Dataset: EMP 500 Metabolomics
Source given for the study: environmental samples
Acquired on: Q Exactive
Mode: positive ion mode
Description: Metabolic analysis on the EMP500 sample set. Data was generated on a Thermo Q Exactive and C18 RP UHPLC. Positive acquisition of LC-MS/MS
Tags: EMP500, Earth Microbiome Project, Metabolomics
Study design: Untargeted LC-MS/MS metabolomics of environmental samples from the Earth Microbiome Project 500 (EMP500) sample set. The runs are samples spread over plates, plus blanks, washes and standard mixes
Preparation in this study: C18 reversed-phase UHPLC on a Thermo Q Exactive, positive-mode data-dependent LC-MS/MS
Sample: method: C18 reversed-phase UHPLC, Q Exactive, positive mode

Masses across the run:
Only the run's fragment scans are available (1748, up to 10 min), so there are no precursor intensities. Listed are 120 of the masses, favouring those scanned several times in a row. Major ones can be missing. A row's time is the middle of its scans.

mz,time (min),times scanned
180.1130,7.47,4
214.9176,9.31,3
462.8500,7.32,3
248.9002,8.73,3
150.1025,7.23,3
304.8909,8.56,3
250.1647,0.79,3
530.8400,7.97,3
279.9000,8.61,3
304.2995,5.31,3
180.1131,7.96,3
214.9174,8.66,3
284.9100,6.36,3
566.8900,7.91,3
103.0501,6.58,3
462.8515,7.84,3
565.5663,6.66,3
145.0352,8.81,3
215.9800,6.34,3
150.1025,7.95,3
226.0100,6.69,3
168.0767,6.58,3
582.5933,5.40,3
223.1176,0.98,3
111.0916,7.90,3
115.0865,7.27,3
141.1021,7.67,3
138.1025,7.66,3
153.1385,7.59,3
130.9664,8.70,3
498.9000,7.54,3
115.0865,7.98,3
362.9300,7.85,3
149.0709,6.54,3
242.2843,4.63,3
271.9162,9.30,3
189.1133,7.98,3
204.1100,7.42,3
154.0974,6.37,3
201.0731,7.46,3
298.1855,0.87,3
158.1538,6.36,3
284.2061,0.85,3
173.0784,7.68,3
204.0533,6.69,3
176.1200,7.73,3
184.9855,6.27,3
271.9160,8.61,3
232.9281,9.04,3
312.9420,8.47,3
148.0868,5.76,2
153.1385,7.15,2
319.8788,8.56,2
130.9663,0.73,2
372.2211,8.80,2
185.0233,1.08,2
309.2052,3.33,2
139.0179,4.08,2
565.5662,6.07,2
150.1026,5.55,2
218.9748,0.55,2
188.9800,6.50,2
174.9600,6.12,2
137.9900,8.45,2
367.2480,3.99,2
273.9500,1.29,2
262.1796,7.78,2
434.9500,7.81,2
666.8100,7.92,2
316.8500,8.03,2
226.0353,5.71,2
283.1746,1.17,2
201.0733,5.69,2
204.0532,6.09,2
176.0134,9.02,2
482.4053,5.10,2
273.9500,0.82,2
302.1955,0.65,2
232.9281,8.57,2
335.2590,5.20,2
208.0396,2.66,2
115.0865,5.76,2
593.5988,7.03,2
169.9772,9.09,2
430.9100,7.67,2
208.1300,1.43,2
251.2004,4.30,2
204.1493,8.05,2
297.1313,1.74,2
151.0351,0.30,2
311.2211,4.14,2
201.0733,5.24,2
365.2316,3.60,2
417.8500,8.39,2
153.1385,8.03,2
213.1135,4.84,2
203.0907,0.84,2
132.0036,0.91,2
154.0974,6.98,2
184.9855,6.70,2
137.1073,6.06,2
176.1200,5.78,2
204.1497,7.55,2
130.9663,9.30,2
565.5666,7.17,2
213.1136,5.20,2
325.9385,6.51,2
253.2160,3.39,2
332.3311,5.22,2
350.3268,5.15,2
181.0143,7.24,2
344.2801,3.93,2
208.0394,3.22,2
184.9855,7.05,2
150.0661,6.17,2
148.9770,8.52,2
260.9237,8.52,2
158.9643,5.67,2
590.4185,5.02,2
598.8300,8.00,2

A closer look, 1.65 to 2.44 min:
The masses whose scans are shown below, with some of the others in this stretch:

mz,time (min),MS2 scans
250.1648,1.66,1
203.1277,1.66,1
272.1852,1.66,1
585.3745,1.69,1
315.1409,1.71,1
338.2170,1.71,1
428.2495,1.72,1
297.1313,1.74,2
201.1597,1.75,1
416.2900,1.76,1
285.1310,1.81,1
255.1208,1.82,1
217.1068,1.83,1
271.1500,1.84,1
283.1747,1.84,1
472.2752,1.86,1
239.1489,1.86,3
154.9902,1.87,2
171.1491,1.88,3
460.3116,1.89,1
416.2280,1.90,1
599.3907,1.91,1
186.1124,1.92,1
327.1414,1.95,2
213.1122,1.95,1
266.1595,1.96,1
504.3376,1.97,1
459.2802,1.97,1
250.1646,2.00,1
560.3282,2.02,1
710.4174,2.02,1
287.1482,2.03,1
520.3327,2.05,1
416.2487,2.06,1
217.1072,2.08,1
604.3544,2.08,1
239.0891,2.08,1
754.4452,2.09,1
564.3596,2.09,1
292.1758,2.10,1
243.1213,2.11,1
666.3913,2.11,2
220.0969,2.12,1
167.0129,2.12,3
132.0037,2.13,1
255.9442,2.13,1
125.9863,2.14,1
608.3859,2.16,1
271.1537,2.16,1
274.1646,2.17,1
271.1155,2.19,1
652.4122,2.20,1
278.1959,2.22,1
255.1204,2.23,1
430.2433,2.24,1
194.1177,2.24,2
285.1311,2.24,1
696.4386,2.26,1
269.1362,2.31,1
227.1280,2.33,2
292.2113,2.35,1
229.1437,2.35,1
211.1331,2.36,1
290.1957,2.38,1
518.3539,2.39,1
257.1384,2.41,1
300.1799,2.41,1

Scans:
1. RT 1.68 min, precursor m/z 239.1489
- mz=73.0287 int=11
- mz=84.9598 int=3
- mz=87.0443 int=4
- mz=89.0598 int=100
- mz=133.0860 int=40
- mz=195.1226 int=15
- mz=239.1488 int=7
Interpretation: Likely pentaethylene glycol, OCCOCCOCCOCCOCCO (C10H22O6, [M+H]+). Estimated probability 0.87. Class: Organooxygen compounds.
Chance of each structure for C10H22O6 [M+H]+: pentaethylene glycol, OCCOCCOCCOCCOCCO, p=0.87 | none of these, p=0.13
Peak assignments: m/z 239.1488 precursor | m/z 195.1226 C8H19O5+ (C2H4O lost) | m/z 133.0860 C6H13O3+ | m/z 89.0598 C4H9O2+ | m/z 73.0287 C3H5O2+

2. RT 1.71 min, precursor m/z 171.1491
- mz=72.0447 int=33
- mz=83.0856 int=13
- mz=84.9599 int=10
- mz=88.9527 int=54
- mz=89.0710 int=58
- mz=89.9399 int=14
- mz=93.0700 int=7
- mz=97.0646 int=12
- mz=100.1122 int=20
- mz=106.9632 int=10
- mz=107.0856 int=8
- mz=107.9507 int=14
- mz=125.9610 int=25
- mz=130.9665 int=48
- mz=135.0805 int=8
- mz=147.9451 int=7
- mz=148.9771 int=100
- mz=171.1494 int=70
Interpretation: C9H19N2O+; most likely C9H18N2O as [M+H]+. No structure assigned. Some main peaks are unassigned, so the spectrum may be mixed.

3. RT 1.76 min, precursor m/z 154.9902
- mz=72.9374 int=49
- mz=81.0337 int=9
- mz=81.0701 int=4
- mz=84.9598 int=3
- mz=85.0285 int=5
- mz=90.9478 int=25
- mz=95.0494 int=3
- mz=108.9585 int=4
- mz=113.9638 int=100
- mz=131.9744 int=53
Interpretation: Likely inorganic or metal-containing ion. Estimated probability 0.80.

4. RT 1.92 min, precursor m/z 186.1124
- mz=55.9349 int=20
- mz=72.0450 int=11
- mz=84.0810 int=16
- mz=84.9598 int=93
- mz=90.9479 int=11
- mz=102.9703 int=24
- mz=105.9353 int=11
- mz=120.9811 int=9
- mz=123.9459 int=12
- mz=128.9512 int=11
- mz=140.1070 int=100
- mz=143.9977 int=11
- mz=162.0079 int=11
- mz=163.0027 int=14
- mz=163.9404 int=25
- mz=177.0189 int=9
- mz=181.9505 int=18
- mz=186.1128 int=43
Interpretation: Ion formula C9H16NO3+; adduct and structure open. This scan alone may not settle the call. Some main peaks are unassigned, so the spectrum may be mixed.

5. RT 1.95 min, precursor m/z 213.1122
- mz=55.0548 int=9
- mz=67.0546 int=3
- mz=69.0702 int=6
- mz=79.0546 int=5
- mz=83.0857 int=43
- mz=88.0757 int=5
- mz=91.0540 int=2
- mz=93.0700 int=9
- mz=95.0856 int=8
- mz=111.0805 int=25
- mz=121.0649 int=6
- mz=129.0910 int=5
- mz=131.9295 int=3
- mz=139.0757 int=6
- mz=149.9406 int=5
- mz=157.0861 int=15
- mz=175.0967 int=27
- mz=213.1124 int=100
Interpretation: Ion formula C11H17O4+; adduct and structure open. Estimated probability 0.99.
Chance of each structure: 8-oxo-8-prop-2-ynoxyoctanoic acid, C#CCOC(=O)CCCCCCC(=O)O as [M+H]+, p=0.26 | 8-(oxiran-2-ylmethoxy)-8-oxooctanoic acid, O=C(O)CCCCCCC(=O)OCC1CO1 as [M+H-H2O]+, p=0.12 | none of these, p=0.62
Peak assignments: m/z 213.1124 precursor | m/z 175.0967 C8H15O4+ (C3H2 lost) | m/z 157.0861 C8H13O3+ (C3H4O lost) | m/z 139.0757 C8H11O2+ (C3H6O2 lost) | m/z 129.0910 C7H13O2+ (C4H4O2 lost) | m/z 121.0649 C8H9O+ (C3H8O3 lost) | m/z 111.0805 C7H11O+ | m/z 95.0856 C7H11+ | m/z 93.0700 C7H9+ | m/z 91.0540 C7H7+ | m/z 83.0857 C6H11+ | m/z 79.0546 C6H7+ | m/z 69.0702 C5H9+ | m/z 67.0546 C5H7+ | m/z 55.0548 C4H7+

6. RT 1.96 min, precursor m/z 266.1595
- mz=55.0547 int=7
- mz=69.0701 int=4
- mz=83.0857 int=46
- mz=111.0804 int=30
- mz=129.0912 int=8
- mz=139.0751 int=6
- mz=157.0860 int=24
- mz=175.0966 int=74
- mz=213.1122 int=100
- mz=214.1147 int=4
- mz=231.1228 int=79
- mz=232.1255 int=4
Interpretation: A weak lead: MG 8:1;O2, C11H20O6, [M+NH4]+. Estimated probability 0.78.
Peak assignments: m/z 231.1228 C11H19O5+ (H2O + NH3 lost) | m/z 213.1122 C11H17O4+ (2 H2O + NH3 lost) | m/z 175.0966 C8H15O4+ (C3H9NO2 lost) | m/z 157.0860 C8H13O3+ | m/z 139.0751 C8H11O2+ | m/z 129.0912 C7H13O2+ | m/z 111.0804 C7H11O+ | m/z 83.0857 C6H11+ | m/z 69.0701 C5H9+ | m/z 55.0547 C4H7+

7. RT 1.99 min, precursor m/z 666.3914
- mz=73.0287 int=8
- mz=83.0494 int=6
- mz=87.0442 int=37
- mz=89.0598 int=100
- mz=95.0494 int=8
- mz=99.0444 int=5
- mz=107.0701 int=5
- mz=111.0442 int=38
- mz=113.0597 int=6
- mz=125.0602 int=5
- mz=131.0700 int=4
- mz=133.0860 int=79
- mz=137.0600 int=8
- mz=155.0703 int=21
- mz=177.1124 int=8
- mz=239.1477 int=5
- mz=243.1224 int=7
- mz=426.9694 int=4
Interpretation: C28H60NO16+; most likely C14H28O8 as [2M+NH4]+. No structure assigned. Another ion of the same compound would help confirm this. Estimated probability 0.83.
Peak assignments: m/z 243.1224 C12H19O5+ | m/z 239.1477 C10H23O6+ | m/z 177.1124 C8H17O4+ | m/z 155.0703 C8H11O3+ | m/z 137.0600 C8H9O2+ | m/z 133.0860 C6H13O3+ | m/z 131.0700 C6H11O3+ | m/z 125.0602 C7H9O2+ | m/z 113.0597 C6H9O2+ | m/z 111.0442 C6H7O2+ | m/z 107.0701 C4H11O3+ | m/z 99.0444 C5H7O2+ | m/z 95.0494 C6H7O+ | m/z 89.0598 C4H9O2+ | m/z 87.0442 C4H7O2+ | m/z 83.0494 C5H7O+ | m/z 73.0287 C3H5O2+

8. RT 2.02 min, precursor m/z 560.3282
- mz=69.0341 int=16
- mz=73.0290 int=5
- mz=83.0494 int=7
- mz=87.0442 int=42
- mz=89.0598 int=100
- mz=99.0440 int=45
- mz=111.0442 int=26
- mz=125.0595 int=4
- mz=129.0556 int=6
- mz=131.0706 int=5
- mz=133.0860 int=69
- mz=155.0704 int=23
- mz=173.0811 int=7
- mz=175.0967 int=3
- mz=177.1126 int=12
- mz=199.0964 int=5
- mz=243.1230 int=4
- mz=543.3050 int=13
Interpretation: C24H50NO13+; most likely C24H46O13 as [M+NH4]+. No structure assigned. Estimated probability 0.97.
Peak assignments: m/z 543.3050 C24H47O13+ (NH3 lost) | m/z 243.1230 C12H19O5+ | m/z 199.0964 C10H15O4+ | m/z 177.1126 C8H17O4+ | m/z 173.0811 C8H13O4+ | m/z 155.0704 C8H11O3+ | m/z 133.0860 C6H13O3+ | m/z 131.0706 C6H11O3+ | m/z 129.0556 C6H9O3+ | m/z 125.0595 C7H9O2+ | m/z 111.0442 C6H7O2+ | m/z 99.0440 C5H7O2+ | m/z 89.0598 C4H9O2+ | m/z 87.0442 C4H7O2+ | m/z 83.0494 C5H7O+ | m/z 73.0290 C3H5O2+ | m/z 69.0341 C4H5O+

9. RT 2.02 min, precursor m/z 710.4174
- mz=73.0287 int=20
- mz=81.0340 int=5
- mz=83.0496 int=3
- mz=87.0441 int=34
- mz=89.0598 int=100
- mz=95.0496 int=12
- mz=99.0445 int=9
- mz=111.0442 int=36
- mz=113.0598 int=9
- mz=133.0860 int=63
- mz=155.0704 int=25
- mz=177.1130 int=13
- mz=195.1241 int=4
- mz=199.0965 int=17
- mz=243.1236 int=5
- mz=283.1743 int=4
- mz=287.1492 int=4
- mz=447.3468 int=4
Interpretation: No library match. No confident formula. By mass alone: 99.0445 C5H7O2+, 95.0496 C6H7O+, 89.0598 C4H9O2+, 87.0441 C4H7O2+, 73.0287 C3H5O2+.

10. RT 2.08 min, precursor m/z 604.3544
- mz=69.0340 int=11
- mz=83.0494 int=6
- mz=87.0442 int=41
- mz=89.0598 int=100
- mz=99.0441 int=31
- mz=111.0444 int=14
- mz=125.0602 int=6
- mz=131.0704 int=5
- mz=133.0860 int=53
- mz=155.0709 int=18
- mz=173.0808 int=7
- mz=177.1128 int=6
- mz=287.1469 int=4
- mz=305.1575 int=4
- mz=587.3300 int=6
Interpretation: C26H54NO14+; most likely C26H50O14 as [M+NH4]+. No structure assigned. Estimated probability 0.95.
Peak assignments: m/z 587.3300 C26H51O14+ (NH3 lost) | m/z 177.1128 C8H17O4+ | m/z 173.0808 C8H13O4+ | m/z 155.0709 C8H11O3+ | m/z 133.0860 C6H13O3+ | m/z 131.0704 C6H11O3+ | m/z 125.0602 C7H9O2+ | m/z 111.0444 C6H7O2+ | m/z 99.0441 C5H7O2+ | m/z 89.0598 C4H9O2+ | m/z 87.0442 C4H7O2+ | m/z 83.0494 C5H7O+ | m/z 69.0340 C4H5O+

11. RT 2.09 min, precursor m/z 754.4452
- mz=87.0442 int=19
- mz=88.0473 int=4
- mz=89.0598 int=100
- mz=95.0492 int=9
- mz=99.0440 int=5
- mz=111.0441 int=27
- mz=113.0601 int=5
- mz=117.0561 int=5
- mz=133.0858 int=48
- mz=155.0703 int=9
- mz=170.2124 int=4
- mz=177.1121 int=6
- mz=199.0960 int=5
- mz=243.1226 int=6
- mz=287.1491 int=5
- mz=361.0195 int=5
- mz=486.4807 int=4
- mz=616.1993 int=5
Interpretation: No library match. No confident formula. By mass alone: 89.0598 C4H9O2+, 87.0442 C4H7O2+.

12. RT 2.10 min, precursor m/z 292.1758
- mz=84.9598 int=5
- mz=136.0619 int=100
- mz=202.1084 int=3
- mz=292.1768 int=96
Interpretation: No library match. No confident formula.

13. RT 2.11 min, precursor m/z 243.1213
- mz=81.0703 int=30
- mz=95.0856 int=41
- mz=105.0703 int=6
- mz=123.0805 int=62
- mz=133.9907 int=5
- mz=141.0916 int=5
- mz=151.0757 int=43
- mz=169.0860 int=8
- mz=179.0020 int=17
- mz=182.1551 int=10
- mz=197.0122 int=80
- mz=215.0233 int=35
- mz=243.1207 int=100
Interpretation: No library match. No confident formula. By mass alone: 141.0916 C8H13O2+, 105.0703 C8H9+, 95.0856 C7H11+, 81.0703 C6H9+.

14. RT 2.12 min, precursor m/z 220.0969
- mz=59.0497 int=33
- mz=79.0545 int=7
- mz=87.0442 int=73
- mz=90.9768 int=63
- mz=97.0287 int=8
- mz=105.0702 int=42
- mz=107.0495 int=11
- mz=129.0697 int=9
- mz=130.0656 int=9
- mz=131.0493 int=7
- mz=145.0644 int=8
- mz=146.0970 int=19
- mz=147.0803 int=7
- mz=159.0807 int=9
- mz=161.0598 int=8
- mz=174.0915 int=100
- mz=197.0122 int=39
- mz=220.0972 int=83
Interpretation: Ion formula C12H14NO3+; adduct and structure open. Estimated probability 1.00.
Peak assignments: m/z 220.0972 precursor | m/z 174.0915 C11H12NO+ (CH2O2 lost) | m/z 161.0598 C10H9O2+ (C2H5NO lost) | m/z 159.0807 C11H11O+ (CH3NO2 lost) | m/z 147.0803 C10H11O+ (C2H3NO2 lost) | m/z 146.0970 C10H12N+ (C2H2O3 lost) | m/z 145.0644 C10H9O+ (C2H5NO2 lost) | m/z 131.0493 C9H7O+ (C3H7NO2 lost) | m/z 130.0656 C9H8N+ (C3H6O3 lost) | m/z 129.0697 C10H9+ (C2H5NO3 lost) | m/z 107.0495 C7H7O+ | m/z 105.0702 C8H9+ | m/z 97.0287 C5H5O2+ | m/z 87.0442 C4H7O2+ | m/z 79.0545 C6H7+ | m/z 59.0497 C3H7O+

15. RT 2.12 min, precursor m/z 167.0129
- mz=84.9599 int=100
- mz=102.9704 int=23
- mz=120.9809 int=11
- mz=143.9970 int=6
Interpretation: Reads as calcium adduct ion (CaC5H7N2O2+). Estimated probability 0.89.

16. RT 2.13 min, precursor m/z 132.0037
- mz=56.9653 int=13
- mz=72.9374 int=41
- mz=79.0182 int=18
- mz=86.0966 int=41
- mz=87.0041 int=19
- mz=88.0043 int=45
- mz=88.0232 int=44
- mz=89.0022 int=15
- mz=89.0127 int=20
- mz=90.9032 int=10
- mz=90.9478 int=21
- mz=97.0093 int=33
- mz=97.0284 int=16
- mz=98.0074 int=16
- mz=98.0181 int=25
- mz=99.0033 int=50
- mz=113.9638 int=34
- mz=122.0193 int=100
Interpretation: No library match. No confident formula.

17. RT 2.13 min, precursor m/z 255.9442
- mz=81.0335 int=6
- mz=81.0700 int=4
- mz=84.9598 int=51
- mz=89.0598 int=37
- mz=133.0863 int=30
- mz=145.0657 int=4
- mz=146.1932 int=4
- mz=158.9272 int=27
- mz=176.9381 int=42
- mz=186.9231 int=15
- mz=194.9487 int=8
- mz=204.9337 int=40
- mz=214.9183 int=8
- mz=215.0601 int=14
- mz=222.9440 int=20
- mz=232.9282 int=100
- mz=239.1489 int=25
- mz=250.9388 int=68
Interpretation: Likely inorganic or metal-containing ion. Estimated probability 0.80.

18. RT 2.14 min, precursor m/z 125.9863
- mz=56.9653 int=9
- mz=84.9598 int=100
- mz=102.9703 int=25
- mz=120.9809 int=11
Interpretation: Reads as calcium adduct ion (CaC3H4NO2+). Estimated probability 0.65.

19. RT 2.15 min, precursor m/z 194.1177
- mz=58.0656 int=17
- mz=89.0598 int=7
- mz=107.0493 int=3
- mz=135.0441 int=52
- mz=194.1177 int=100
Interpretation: C11H16NO2+; most likely C11H16NO2 as [M]+. No structure assigned. Estimated probability 0.87.
Chance of each structure for C11H16NO2 [M]+: (4-carboxyphenyl)methyl-trimethylazanium, C[N+](C)(C)Cc1ccc(C(=O)O)cc1, p=0.57 | (3-carboxyphenyl)methyl-trimethylazanium, C[N+](C)(C)Cc1cccc(C(=O)O)c1, p=0.06 | none of these, p=0.37
Peak assignments: m/z 194.1177 precursor | m/z 135.0441 C8H7O2+ (C3H9N lost) | m/z 107.0493 C7H7O+ (C4H9NO lost) | m/z 58.0656 C3H8N+

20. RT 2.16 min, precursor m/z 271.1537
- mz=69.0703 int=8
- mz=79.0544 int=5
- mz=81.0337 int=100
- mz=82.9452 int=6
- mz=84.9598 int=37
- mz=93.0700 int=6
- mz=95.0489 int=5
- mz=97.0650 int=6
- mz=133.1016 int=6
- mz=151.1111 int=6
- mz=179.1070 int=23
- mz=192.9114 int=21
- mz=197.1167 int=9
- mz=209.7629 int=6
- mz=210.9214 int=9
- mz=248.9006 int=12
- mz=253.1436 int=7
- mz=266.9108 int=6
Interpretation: Tentative composition C14H23O5+. Estimated probability 0.60.
Peak assignments: m/z 253.1436 C14H21O4+ (H2O lost) | m/z 197.1167 C11H17O3+ (C3H6O2 lost) | m/z 179.1070 C11H15O2+ (C3H8O3 lost) | m/z 151.1111 C10H15O+ | m/z 133.1016 C10H13+ | m/z 97.0650 C6H9O+ | m/z 95.0489 C6H7O+ | m/z 93.0700 C7H9+ | m/z 81.0337 C5H5O+ | m/z 79.0544 C6H7+ | m/z 69.0703 C5H9+

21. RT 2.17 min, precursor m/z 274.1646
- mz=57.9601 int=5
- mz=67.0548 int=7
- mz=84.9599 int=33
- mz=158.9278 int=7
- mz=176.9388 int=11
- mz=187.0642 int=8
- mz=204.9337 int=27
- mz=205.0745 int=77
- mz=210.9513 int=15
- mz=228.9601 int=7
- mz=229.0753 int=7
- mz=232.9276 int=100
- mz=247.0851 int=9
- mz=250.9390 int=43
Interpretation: Tentative composition C13H24NO5+. Another ion of the same compound would help confirm this. Some main peaks are unassigned, so the spectrum may be mixed.

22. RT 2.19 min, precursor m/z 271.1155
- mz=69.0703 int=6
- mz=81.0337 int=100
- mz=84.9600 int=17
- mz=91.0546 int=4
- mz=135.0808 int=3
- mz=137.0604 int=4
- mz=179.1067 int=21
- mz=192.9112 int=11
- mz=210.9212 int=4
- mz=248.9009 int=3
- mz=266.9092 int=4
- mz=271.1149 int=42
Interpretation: Likely inorganic or metal-containing ion. This scan alone may not settle the call. Estimated probability 0.78.

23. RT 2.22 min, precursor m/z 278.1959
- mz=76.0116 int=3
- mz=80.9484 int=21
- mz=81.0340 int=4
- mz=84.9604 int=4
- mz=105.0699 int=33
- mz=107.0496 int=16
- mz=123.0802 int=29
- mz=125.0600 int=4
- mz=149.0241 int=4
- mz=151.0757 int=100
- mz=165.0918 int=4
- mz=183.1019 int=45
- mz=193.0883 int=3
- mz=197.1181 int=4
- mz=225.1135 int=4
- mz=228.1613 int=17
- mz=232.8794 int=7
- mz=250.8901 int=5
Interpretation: C13H28NO5+; most likely C13H24O5 as [M+NH4]+. No structure assigned. This scan alone may not settle the call. Estimated probability 0.82.
Peak assignments: m/z 197.1181 C11H17O3+ | m/z 183.1019 C10H15O3+ | m/z 165.0918 C10H13O2+ | m/z 151.0757 C9H11O2+ | m/z 123.0802 C8H11O+ | m/z 107.0496 C7H7O+ | m/z 105.0699 C8H9+

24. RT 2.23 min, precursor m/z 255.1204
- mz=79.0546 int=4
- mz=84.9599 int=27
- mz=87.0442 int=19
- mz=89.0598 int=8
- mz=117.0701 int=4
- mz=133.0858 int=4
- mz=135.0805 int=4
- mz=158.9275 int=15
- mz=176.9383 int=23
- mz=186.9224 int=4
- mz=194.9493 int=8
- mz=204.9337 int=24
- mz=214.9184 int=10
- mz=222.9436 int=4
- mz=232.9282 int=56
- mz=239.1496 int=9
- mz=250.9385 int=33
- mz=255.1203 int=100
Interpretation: Likely inorganic or metal-containing ion. Estimated probability 0.80.

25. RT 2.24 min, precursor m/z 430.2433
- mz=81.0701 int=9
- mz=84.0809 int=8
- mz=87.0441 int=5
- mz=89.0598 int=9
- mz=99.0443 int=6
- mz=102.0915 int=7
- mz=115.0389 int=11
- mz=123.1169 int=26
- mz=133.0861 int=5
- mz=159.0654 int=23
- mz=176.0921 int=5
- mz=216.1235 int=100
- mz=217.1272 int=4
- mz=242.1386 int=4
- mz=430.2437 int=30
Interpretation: Likely COC(=O)CCC(=O)OCCN1C(C)(C)CC(OC(=O)CCC(=O)OC)CC1(C)C (C21H35NO8, [M+H]+). Estimated probability 0.77. Class: Carboxylic acids and derivatives.
Chance of each structure for C21H35NO8 [M+H]+: COC(=O)CCC(=O)OCCN1C(C)(C)CC(OC(=O)CCC(=O)OC)CC1(C)C, p=0.77 | none of these, p=0.23
Peak assignments: m/z 430.2437 precursor | m/z 242.1386 C12H20NO4+ | m/z 216.1235 C10H18NO4+ | m/z 176.0921 C7H14NO4+ | m/z 159.0654 C7H11O4+ | m/z 133.0861 C6H13O3+ | m/z 123.1169 C9H15+ | m/z 115.0389 C5H7O3+ | m/z 102.0915 C5H12NO+ | m/z 99.0443 C5H7O2+ | m/z 89.0598 C4H9O2+ | m/z 87.0441 C4H7O2+ | m/z 84.0809 C5H10N+ tetrahydropyridinium (piperidine type) | m/z 81.0701 C6H9+

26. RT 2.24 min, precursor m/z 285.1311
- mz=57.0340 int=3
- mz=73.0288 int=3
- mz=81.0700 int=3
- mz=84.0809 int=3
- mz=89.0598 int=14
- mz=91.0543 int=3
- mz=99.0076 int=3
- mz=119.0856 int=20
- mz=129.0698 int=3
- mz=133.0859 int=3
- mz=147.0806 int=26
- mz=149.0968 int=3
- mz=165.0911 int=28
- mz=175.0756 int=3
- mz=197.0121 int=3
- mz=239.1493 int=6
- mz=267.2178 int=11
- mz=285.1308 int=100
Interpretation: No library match. No confident formula. By mass alone: 149.0968 C10H13O+, 129.0698 C10H9+, 119.0856 C9H11+, 91.0543 C7H7+, 89.0598 C4H9O2+, 84.0809 C5H10N+, 81.0700 C6H9+, 73.0288 C3H5O2+, 57.0340 C3H5O+.

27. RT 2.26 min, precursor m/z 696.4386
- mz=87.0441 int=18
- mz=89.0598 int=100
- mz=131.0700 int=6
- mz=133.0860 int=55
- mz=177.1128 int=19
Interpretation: Likely HO-PEG15-OH, OCCOCCOCCOCCOCCOCCOCCOCCOCCOCCOCCOCCOCCOCCOCCO (C30H62O16, [M+NH4]+). Estimated probability 0.89. Class: Organooxygen compounds.
Chance of each structure for C30H62O16 [M+NH4]+: HO-PEG15-OH, OCCOCCOCCOCCOCCOCCOCCOCCOCCOCCOCCOCCOCCOCCOCCO, p=0.89 | none of these, p=0.11
Peak assignments: m/z 177.1128 C8H17O4+ | m/z 133.0860 C6H13O3+ | m/z 131.0700 C6H11O3+ | m/z 89.0598 C4H9O2+ | m/z 87.0441 C4H7O2+

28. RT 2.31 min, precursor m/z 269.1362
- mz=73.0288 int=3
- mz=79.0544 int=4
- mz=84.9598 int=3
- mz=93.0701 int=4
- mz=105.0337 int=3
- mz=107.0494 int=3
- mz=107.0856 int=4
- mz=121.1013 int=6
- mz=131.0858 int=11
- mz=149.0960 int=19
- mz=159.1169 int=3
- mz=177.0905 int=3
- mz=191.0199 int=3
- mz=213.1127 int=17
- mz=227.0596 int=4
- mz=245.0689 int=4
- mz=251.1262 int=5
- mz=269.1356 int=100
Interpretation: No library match. Candidate ion formulas, none certain: C12H22NaO5+, score 0.33. Losses from the precursor: H2O to 251.1262. By mass alone: 159.1169 C12H15+, 131.0858 C10H11+, 107.0856 C8H11+, 93.0701 C7H9+, 79.0544 C6H7+, 73.0288 C3H5O2+.

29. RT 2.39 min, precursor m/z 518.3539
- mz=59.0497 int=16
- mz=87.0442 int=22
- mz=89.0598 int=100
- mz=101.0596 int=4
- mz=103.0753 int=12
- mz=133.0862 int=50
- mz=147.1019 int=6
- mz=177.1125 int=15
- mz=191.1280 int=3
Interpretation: C23H52NO11+; most likely C23H48O11 as [M+NH4]+. No structure assigned. Estimated probability 0.97. Class: Organooxygen compounds.
Peak assignments: m/z 177.1125 C8H17O4+ | m/z 147.1019 C7H15O3+ | m/z 133.0862 C6H13O3+ | m/z 103.0753 C5H11O2+ | m/z 89.0598 C4H9O2+ | m/z 87.0442 C4H7O2+ | m/z 59.0497 C3H7O+

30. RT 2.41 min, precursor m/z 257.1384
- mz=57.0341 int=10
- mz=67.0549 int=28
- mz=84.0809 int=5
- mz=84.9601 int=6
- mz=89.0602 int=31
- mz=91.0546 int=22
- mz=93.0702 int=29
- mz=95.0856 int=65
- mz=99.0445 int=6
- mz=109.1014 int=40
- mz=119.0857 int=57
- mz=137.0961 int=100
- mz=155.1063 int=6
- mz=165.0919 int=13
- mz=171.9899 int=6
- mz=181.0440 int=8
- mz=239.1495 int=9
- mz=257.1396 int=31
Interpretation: Ion formula C13H21O5+; adduct and structure open. Estimated probability 0.90.
Peak assignments: m/z 257.1396 precursor | m/z 165.0919 C10H13O2+ (C3H8O3 lost) | m/z 155.1063 C9H15O2+ | m/z 137.0961 C9H13O+ | m/z 119.0857 C9H11+ | m/z 109.1014 C8H13+ | m/z 99.0445 C5H7O2+ | m/z 95.0856 C7H11+ | m/z 93.0702 C7H9+ | m/z 91.0546 C7H7+ | m/z 89.0602 C4H9O2+ | m/z 67.0549 C5H7+ | m/z 57.0341 C3H5O+

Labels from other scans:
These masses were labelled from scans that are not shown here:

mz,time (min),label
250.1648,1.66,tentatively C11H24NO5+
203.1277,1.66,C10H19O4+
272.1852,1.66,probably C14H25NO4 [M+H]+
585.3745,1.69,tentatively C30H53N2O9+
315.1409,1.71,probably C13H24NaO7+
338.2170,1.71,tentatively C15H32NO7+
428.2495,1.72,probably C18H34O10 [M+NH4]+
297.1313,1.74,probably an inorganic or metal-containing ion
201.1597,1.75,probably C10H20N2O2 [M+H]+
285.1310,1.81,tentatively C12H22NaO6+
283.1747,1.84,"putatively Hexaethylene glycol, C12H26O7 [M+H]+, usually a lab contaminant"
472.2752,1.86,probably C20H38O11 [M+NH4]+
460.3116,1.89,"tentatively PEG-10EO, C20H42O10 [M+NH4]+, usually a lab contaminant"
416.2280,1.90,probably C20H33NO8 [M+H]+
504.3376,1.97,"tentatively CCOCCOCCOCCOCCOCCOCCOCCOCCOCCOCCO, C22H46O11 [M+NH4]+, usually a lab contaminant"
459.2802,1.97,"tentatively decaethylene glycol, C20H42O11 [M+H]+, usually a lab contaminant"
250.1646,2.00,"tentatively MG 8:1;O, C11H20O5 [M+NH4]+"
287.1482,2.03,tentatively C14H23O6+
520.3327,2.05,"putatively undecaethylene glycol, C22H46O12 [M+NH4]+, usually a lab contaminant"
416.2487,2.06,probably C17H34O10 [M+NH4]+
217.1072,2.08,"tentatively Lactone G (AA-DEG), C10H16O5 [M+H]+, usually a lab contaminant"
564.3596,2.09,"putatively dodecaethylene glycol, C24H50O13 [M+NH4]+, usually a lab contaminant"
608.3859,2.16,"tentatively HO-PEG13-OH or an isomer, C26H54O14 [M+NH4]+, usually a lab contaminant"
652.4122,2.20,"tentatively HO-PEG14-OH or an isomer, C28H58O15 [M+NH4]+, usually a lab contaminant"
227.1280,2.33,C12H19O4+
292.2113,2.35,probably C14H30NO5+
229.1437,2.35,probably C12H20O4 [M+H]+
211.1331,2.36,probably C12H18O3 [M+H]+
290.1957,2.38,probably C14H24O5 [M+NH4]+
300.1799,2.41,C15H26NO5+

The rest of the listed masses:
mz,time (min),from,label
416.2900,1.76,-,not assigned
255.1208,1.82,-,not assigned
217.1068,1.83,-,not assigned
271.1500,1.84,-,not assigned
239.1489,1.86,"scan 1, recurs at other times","likely pentaethylene glycol, C10H22O6 [M+H]+, usually a lab contaminant (perhaps background, or a peak's tail)"
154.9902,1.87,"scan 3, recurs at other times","probably an inorganic or metal-containing ion (perhaps background, or a peak's tail)"
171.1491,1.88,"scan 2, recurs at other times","probably C9H18N2O [M+H]+ (the spectrum may be mixed) (perhaps background, or a peak's tail)"
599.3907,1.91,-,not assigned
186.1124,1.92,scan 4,probably C9H16NO3+ (the spectrum may be mixed)
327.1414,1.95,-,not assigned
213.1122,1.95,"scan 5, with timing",probably [M+H-2H2O]+ of the molecule that gives 266.1595 (tentatively MG 8:1;O2)
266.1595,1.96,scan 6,"tentatively MG 8:1;O2, C11H20O6 [M+NH4]+"
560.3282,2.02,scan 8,probably C24H46O13 [M+NH4]+
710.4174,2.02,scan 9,not assigned
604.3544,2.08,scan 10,probably C26H50O14 [M+NH4]+
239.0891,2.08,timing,"probably [M+Na]+ of the molecule that gives 217.1072 (tentatively Lactone G (AA-DEG)), usually a lab contaminant"
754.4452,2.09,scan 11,not assigned
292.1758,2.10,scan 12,not assigned
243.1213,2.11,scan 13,not assigned
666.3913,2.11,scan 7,probably C14H28O8 [2M+NH4]+
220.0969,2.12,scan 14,C12H14NO3+
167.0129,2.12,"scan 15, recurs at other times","probably a calcium adduct ion (perhaps background, or a peak's tail)"
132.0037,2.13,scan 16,not assigned
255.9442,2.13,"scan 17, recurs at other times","probably an inorganic or metal-containing ion (perhaps background, or a peak's tail)"
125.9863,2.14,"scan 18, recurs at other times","probably a calcium adduct ion (perhaps background, or a peak's tail)"
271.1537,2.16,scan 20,tentatively C14H23O5+
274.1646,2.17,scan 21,tentatively C13H24NO5+ (the spectrum may be mixed)
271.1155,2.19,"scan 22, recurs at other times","probably an inorganic or metal-containing ion (perhaps background, or a peak's tail)"
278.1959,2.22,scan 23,probably C13H24O5 [M+NH4]+
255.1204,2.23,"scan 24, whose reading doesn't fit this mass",not assigned
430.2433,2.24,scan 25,"likely COC(=O)CCC(=O)OCCN1C(C)(C)CC(OC(=O)CCC(=O)OC)CC1(C)C, C21H35NO8 [M+H]+, usually a lab contaminant"
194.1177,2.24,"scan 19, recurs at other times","probably C11H16NO2 [M]+ (perhaps background, or a peak's tail)"
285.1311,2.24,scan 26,not assigned
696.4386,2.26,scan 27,"likely HO-PEG15-OH, C30H62O16 [M+NH4]+, usually a lab contaminant"
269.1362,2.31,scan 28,not assigned
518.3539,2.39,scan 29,probably C23H48O11 [M+NH4]+
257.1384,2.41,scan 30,C13H21O5+

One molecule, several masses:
- At 1.96 min, 2 masses probably come from one molecule, tentatively MG 8:1;O2 (C11H20O6): 266.1595 [M+NH4]+ and 213.1122 [M+H-2H2O]+.
- At 2.08 min, 2 masses probably come from one molecule, tentatively Lactone G (AA-DEG) (C10H16O5), usually a lab contaminant: 217.1072 [M+H]+ and 239.0891 [M+Na]+.